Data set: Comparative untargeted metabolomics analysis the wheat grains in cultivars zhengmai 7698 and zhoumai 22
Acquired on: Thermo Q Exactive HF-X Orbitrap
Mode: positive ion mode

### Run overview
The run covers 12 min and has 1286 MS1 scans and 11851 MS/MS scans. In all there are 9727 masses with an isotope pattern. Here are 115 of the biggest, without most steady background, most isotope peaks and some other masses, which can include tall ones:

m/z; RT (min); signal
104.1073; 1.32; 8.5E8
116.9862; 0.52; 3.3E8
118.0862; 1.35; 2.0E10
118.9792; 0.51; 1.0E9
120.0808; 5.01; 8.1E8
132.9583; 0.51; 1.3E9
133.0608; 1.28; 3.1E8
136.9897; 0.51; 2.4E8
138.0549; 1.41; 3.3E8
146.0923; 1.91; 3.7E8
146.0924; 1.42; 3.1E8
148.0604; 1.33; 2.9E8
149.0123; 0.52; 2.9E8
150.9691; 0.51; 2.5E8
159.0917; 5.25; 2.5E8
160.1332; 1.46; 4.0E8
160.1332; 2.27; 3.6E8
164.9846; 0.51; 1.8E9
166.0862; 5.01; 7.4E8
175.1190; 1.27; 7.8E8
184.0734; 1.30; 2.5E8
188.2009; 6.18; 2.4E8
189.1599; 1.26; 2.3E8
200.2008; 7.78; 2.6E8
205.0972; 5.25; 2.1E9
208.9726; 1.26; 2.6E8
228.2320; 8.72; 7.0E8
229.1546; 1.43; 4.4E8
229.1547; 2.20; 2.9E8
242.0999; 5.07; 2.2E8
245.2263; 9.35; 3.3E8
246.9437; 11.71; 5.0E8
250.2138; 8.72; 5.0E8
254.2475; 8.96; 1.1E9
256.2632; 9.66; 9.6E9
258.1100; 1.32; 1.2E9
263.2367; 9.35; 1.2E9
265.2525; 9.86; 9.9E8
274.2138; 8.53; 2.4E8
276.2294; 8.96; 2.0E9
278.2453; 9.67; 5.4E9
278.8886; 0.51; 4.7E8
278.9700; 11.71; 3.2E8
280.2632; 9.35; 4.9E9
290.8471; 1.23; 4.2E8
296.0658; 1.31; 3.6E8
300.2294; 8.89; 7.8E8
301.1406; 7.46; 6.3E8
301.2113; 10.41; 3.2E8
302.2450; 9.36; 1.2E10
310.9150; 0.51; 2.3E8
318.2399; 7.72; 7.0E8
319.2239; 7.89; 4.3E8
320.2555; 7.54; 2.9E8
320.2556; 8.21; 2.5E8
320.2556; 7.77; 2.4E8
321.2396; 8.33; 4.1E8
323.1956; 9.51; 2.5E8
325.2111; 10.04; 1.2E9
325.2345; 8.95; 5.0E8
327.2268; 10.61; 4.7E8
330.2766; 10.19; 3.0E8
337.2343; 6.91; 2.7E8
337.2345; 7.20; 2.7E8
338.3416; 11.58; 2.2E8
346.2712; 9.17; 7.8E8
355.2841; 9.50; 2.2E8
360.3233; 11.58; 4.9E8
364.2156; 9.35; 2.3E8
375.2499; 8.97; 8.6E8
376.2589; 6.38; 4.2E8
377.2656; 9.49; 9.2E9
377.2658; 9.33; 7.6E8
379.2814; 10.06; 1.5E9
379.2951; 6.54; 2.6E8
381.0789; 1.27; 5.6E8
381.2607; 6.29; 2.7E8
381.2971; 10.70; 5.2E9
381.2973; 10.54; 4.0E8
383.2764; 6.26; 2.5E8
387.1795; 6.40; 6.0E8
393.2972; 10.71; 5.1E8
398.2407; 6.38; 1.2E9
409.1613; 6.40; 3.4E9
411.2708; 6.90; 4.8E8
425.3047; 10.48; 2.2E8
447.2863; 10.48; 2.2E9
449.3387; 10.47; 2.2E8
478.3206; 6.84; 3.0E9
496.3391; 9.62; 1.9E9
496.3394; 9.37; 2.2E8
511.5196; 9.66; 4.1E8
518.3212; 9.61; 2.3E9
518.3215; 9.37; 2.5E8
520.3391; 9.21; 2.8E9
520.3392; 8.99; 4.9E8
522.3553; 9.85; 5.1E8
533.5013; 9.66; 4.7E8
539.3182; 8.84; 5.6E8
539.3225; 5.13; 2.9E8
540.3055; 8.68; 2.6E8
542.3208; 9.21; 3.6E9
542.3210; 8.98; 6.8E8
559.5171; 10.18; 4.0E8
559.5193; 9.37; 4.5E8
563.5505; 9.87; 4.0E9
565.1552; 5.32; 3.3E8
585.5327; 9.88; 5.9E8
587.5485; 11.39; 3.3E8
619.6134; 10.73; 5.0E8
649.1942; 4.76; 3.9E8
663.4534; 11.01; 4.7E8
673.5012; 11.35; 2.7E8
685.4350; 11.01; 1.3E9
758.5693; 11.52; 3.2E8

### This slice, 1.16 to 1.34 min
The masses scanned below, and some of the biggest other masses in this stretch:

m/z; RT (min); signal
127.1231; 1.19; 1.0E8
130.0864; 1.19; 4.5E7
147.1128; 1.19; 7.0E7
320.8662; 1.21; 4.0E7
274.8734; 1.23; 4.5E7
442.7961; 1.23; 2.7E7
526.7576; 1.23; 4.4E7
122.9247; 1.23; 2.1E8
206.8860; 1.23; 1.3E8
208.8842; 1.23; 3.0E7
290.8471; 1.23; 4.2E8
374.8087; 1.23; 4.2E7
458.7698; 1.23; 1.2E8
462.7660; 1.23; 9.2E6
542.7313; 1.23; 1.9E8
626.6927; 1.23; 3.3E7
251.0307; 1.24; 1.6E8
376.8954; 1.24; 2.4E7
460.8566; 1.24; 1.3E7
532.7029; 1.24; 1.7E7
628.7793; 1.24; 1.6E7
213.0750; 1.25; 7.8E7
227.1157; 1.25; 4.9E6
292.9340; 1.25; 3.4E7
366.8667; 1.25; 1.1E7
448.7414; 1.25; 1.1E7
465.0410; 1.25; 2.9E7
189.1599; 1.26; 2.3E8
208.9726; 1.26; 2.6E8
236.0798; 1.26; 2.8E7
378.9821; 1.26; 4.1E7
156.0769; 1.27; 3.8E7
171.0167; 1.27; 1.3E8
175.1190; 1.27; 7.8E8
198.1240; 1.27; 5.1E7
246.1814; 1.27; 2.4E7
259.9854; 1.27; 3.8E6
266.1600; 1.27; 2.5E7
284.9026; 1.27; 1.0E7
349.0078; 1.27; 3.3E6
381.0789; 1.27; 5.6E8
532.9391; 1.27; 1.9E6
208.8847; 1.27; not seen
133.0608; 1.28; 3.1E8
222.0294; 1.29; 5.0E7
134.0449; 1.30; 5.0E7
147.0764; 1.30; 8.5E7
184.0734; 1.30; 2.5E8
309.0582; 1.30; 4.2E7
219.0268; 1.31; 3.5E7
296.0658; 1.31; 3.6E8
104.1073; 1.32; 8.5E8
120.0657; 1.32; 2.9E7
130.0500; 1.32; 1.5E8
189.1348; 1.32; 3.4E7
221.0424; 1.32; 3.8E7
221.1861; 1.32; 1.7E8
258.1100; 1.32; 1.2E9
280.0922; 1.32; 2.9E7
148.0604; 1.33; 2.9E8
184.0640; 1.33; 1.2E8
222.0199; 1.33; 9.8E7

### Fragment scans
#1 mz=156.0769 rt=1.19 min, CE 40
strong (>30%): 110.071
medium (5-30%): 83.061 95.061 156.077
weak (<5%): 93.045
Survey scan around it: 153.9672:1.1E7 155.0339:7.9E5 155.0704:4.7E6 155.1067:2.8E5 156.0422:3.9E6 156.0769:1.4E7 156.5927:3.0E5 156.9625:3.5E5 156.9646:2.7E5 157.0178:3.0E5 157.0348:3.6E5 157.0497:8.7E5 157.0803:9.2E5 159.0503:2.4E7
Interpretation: [M+H]+, C6H9N3O2, NC(Cc1cnc[nH]1)C(=O)O, histidine [level 2]. (Organic acids and derivatives > Carboxylic acids and derivatives).
Peaks: 83.061 C4H7N2+; 93.045 C5H5N2+; 95.061 C5H7N2+; 110.071 C5H8N3+ histidine immonium; 156.077 C6H10N3O2+ (precursor)

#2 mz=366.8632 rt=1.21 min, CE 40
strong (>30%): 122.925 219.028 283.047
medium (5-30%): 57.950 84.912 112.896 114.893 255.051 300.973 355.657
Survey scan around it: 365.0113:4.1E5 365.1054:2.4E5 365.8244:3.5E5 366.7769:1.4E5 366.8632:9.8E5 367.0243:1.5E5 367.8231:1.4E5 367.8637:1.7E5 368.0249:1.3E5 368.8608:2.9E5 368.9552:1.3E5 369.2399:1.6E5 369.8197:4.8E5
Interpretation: Reads as inorganic or metal-containing ion. (p = 0.65)

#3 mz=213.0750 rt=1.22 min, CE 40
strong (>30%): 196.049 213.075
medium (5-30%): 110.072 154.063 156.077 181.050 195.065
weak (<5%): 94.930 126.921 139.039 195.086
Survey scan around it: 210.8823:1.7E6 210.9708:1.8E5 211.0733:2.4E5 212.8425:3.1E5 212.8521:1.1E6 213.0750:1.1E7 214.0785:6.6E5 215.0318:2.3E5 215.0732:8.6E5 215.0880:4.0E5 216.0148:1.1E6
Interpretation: [M+K]+ of C6H14N4O2; best candidate, uncertain: Arginine, NC(N)=NCCCC(N)C(=O)O. (p = 0.65). Likely class: Carboxylic acids and derivatives. Another ion of the same compound would help confirm this.
Peaks: 110.072 C5H8N3+; 156.077 C6H10N3O2+; 181.050 C5H10KN4O+; 195.065 C6H12KN4O+; 196.049 C6H11KN3O2+; 213.075 C6H14KN4O2+ (precursor)

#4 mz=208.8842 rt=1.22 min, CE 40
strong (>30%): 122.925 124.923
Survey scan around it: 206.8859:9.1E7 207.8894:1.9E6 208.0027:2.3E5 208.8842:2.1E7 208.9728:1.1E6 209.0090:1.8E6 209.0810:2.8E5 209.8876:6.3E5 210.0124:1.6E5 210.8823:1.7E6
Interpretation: Reads as inorganic or metal-containing ion. This scan alone may not settle the call. (p = 0.78)

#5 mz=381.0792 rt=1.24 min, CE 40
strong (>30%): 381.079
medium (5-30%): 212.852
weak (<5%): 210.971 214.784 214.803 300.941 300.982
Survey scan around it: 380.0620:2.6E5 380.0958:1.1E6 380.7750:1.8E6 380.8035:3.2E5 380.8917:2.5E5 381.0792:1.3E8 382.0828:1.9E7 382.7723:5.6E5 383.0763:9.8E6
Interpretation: Reads as inorganic or metal-containing ion. (p = 0.65)

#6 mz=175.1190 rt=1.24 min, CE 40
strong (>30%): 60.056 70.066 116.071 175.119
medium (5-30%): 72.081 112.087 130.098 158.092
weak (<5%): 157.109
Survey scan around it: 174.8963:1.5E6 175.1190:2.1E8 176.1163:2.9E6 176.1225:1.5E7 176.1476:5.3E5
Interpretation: Appears at about the same time as scan 3, and together they fit one molecule, C6H14N4O2, as [M+K]+ there and [M+H]+ here. Arginine, C6H14N4O2, [M+H]+, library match (level 2). SMILES C(=N)(N)NCCCC(N)C(=O)O. (Organic acids and derivatives > Carboxylic acids and derivatives).
Peaks: 70.066 C4H8N+; 72.081 C4H10N+; 112.087 C5H10N3+; 116.071 C5H10NO2+; 130.098 C5H12N3O+; 157.109 C6H13N4O+; 158.092 C6H12N3O2+; 175.119 C6H15N4O2+ (precursor)

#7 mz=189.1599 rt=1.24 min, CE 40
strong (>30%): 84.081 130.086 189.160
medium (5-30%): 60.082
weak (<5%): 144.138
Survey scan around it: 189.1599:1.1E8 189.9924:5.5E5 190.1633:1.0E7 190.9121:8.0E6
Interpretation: Ion formula C9H21N2O2+; adduct and structure open. (p = 1.00). Likely class: Carboxylic acids and derivatives.
Peaks: 60.082 C3H10N+; 84.081 C5H10N+; 130.086 C6H12NO2+; 144.138 C8H18NO+; 189.160 C9H21N2O2+ (precursor)

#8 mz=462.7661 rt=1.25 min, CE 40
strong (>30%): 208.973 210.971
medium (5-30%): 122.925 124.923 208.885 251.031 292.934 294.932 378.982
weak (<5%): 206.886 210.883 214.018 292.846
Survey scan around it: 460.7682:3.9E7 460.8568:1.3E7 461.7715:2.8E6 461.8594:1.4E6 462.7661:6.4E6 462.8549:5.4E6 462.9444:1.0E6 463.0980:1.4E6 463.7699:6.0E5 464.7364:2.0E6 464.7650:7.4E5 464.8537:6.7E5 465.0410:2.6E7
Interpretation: Reads as inorganic or metal-containing ion. (p = 0.80) The spectrum may be mixed.

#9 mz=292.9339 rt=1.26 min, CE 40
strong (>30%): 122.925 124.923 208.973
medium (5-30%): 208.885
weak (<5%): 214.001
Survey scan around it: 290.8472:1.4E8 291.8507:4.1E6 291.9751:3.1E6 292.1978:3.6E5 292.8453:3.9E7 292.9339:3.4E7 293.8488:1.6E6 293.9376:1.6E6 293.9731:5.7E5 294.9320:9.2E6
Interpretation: Reads as inorganic or metal-containing ion. (p = 0.80) The spectrum may be mixed.

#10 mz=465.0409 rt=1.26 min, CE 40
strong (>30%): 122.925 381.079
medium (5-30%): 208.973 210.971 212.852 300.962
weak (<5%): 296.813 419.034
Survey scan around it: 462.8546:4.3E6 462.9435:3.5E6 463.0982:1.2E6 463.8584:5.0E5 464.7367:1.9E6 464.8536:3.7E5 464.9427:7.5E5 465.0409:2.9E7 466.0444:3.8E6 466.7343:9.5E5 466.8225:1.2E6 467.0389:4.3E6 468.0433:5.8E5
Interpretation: Reads as inorganic or metal-containing ion. (p = 0.80)

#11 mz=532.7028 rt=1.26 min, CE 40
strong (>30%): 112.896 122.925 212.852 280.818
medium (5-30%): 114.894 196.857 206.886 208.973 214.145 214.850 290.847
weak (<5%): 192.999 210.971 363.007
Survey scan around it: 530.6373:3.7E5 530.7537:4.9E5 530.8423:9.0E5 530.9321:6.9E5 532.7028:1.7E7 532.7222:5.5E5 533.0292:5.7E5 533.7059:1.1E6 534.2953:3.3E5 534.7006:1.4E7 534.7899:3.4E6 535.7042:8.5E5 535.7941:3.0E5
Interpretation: Reads as inorganic or metal-containing ion. (p = 0.80)

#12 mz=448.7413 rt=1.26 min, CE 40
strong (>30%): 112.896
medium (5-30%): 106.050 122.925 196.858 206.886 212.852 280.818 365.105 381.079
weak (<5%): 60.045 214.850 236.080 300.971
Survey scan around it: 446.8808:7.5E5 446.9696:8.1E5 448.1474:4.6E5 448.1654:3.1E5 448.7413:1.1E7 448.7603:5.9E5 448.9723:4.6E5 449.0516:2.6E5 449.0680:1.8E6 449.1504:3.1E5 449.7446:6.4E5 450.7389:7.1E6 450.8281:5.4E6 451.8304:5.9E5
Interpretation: Reads as inorganic or metal-containing ion. (p = 0.80)

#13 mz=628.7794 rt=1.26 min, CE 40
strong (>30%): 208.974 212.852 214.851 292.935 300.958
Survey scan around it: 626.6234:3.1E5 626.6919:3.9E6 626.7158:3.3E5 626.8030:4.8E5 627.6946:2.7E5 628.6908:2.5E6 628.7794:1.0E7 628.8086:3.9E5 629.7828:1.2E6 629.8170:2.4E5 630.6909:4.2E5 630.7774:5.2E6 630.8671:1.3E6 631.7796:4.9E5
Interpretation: Reads as inorganic or metal-containing ion. (p = 0.80)

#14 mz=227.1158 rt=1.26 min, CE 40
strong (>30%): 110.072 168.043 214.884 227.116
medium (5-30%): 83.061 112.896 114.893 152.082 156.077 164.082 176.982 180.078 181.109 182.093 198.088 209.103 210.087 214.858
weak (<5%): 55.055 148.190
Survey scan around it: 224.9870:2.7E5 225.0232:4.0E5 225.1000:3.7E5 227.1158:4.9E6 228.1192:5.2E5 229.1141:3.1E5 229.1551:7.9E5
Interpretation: Ion formula C9H20KN2O2+; adduct and structure open. Another ion of the same compound would help confirm this.

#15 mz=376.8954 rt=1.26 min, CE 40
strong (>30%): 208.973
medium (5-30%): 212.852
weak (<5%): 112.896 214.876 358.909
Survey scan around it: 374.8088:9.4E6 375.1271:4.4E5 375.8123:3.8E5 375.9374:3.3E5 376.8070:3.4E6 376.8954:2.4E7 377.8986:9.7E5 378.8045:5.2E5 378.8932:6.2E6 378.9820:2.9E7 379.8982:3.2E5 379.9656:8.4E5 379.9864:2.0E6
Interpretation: Reads as inorganic or metal-containing ion. (p = 0.80)

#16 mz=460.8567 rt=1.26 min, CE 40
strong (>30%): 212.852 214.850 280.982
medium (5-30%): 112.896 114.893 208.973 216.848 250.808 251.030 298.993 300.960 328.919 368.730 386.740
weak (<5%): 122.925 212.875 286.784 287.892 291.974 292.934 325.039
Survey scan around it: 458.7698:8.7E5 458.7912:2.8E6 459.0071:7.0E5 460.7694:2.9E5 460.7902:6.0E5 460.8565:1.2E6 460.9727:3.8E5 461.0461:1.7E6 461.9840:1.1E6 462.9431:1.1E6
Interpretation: Reads as inorganic or metal-containing ion. (p = 0.80) The spectrum may be mixed.

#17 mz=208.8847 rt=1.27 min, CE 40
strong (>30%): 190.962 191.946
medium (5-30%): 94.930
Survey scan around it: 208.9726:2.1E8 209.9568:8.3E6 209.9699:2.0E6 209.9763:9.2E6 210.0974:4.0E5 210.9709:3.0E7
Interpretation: Reads as inorganic or metal-containing ion. (p = 0.80)

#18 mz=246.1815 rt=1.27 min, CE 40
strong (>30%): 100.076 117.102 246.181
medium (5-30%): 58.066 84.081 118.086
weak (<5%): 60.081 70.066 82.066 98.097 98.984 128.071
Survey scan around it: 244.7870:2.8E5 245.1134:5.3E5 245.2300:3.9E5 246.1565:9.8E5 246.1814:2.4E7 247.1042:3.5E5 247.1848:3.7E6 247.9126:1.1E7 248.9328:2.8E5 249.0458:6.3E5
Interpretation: Ion formula C11H24N3O3+; adduct and structure open. (p = 1.00). Likely class: Carboxylic acids and derivatives.
Chance of each structure for C11H24N3O3 [M]+: C[N+](C)(C)CC(=O)NCCCCC(N)C(=O)O (22%); C[N+](C)(C)CC(=O)NC(CCCCN)C(=O)O (in silico) (12%); none of these (66%)
Peaks: 58.066 C3H8N+; 60.081 C3H10N+; 70.066 C4H8N+; 82.066 C5H8N+; 84.081 C5H10N+; 100.076 C5H10NO+; 117.102 C5H13N2O+; 118.086 C5H12NO2+; 246.181 C11H24N3O3+ (precursor)

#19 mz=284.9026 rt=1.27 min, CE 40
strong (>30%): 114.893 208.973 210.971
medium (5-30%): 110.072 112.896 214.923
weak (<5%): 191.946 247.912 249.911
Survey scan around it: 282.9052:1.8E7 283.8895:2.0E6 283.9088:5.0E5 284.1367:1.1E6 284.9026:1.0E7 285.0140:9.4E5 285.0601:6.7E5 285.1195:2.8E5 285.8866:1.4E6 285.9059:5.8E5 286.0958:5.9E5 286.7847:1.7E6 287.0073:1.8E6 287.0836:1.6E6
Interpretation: Reads as inorganic or metal-containing ion. (p = 0.80)

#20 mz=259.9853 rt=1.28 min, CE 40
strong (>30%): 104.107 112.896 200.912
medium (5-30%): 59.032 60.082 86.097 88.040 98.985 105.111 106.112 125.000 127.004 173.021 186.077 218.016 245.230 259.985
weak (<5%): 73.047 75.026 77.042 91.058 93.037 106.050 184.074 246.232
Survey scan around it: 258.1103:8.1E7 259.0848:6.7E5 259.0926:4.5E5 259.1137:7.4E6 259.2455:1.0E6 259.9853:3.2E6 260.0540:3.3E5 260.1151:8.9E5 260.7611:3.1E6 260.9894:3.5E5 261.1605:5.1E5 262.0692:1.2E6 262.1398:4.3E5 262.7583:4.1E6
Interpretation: Precursor loses C3H9N to 200.912.

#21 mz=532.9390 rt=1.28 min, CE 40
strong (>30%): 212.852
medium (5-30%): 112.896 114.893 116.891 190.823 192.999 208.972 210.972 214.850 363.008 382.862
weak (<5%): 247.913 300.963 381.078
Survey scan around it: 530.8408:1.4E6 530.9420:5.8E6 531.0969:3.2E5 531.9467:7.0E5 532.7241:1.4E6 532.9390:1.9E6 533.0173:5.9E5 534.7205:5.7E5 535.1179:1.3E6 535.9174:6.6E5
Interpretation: Reads as inorganic or metal-containing ion. (p = 0.65) The spectrum may be mixed.

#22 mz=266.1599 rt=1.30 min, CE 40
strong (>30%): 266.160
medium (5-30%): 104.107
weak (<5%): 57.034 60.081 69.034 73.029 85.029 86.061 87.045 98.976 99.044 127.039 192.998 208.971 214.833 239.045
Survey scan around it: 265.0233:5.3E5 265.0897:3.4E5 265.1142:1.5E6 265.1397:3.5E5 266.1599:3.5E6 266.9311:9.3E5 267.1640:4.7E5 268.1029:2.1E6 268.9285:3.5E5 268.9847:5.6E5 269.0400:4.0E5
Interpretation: C11H24NO6+; most likely C11H24NO6 as [M]+. No structure assigned. (p = 0.86). Likely class: Organooxygen compounds.
Chance of each structure for C11H24NO6 [M]+: C[N+](C)(C)CCOC1OC(CO)C(O)C(O)C1O (52%); C[N+](C)(C)CCOCC1OC(O)C(O)C(O)C1O (7%); none of these (41%)
Peaks: 60.081 C3H10N+; 69.034 C4H5O+; 73.029 C3H5O2+; 85.029 C4H5O2+; 87.045 C4H7O2+; 99.044 C5H7O2+; 104.107 C5H14NO+; 127.039 C6H7O3+; 266.160 C11H24NO6+ (precursor)

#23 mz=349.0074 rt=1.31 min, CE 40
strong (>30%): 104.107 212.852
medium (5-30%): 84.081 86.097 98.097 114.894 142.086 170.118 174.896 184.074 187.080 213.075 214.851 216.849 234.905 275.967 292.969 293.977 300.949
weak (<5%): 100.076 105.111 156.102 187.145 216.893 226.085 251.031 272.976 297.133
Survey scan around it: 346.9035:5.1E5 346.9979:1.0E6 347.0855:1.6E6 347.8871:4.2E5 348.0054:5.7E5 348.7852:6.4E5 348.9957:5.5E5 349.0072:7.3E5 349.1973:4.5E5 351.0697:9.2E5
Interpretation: By mass alone: 104.107 C5H14NO+, 98.097 C6H12N+, 86.097 C5H12N+, 84.081 C5H10N+. The spectrum may be mixed.

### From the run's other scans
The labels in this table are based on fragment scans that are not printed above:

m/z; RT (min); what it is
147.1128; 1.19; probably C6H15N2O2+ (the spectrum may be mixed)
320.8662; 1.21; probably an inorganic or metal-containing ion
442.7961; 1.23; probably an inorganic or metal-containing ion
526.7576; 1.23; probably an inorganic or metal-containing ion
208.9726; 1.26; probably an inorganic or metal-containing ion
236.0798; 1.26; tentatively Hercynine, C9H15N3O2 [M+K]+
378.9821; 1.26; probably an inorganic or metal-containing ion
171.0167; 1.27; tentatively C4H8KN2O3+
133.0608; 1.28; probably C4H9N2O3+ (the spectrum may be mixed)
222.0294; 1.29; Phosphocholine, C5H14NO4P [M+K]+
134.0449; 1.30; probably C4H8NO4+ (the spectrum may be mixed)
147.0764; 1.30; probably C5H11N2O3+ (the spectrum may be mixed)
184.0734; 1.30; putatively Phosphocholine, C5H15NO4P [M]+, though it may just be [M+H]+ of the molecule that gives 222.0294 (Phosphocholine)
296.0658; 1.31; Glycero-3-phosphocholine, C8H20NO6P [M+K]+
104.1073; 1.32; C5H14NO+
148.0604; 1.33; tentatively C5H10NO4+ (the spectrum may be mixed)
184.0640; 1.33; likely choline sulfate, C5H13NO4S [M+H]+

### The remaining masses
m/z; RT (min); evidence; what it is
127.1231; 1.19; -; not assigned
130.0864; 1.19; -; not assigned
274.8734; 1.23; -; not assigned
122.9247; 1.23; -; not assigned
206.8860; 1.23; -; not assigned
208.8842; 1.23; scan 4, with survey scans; probably an isotope peak of 206.8860
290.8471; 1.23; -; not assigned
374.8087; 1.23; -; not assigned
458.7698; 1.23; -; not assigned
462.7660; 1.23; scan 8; probably an inorganic or metal-containing ion
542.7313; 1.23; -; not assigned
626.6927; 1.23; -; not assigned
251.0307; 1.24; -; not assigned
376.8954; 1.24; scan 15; probably an inorganic or metal-containing ion
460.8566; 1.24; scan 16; probably an inorganic or metal-containing ion
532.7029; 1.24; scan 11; probably an inorganic or metal-containing ion
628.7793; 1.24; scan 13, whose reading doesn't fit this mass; not assigned
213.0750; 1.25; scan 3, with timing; probably [M+K]+ of the molecule that gives 175.1190 (putatively Arginine)
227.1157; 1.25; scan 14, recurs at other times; probably C9H20KN2O2+ (perhaps background, or a peak's tail)
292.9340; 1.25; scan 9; probably an inorganic or metal-containing ion
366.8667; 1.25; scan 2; probably an inorganic or metal-containing ion
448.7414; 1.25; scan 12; probably an inorganic or metal-containing ion
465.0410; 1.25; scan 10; probably an inorganic or metal-containing ion
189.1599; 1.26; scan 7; C9H21N2O2+
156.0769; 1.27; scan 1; putatively histidine, C6H9N3O2 [M+H]+
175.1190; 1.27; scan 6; putatively Arginine, C6H14N4O2 [M+H]+
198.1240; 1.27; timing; probably [M+H]+ of the molecule that gives 236.0798 (tentatively Hercynine)
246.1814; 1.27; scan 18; C11H24N3O3+
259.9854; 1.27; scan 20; not assigned
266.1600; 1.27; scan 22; probably C11H24NO6 [M]+
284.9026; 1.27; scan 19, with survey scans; probably an isotope peak of 282.9053
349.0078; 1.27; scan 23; not assigned
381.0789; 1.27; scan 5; probably an inorganic or metal-containing ion
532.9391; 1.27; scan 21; probably an inorganic or metal-containing ion
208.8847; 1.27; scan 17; probably an inorganic or metal-containing ion (not in the survey scan, so doubtful)
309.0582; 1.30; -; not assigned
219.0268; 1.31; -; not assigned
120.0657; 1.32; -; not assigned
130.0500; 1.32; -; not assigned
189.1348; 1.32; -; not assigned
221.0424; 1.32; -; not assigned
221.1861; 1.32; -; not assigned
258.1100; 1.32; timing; probably [M+H]+ of the molecule that gives 296.0658 (Glycero-3-phosphocholine)
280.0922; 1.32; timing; probably [M+Na]+ of the molecule that gives 296.0658 (Glycero-3-phosphocholine)
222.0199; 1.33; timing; probably [M+K]+ of the molecule that gives 184.0640 (likely choline sulfate)

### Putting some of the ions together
- At 1.26 min, 2 masses probably come from one molecule, tentatively Hercynine (C9H15N3O2): 236.0798 [M+K]+ and 198.1240 [M+H]+.
- At 1.27 min, 2 masses probably come from one molecule, putatively Arginine (C6H14N4O2): 175.1190 [M+H]+ and 213.0750 [M+K]+.
- At 1.31 min, 3 masses probably come from one molecule, Glycero-3-phosphocholine (C8H20NO6P): 296.0658 [M+K]+, 258.1100 [M+H]+ and 280.0922 [M+Na]+.
- At 1.33 min, 2 masses probably come from one molecule, likely choline sulfate (C5H13NO4S): 184.0640 [M+H]+ and 222.0199 [M+K]+.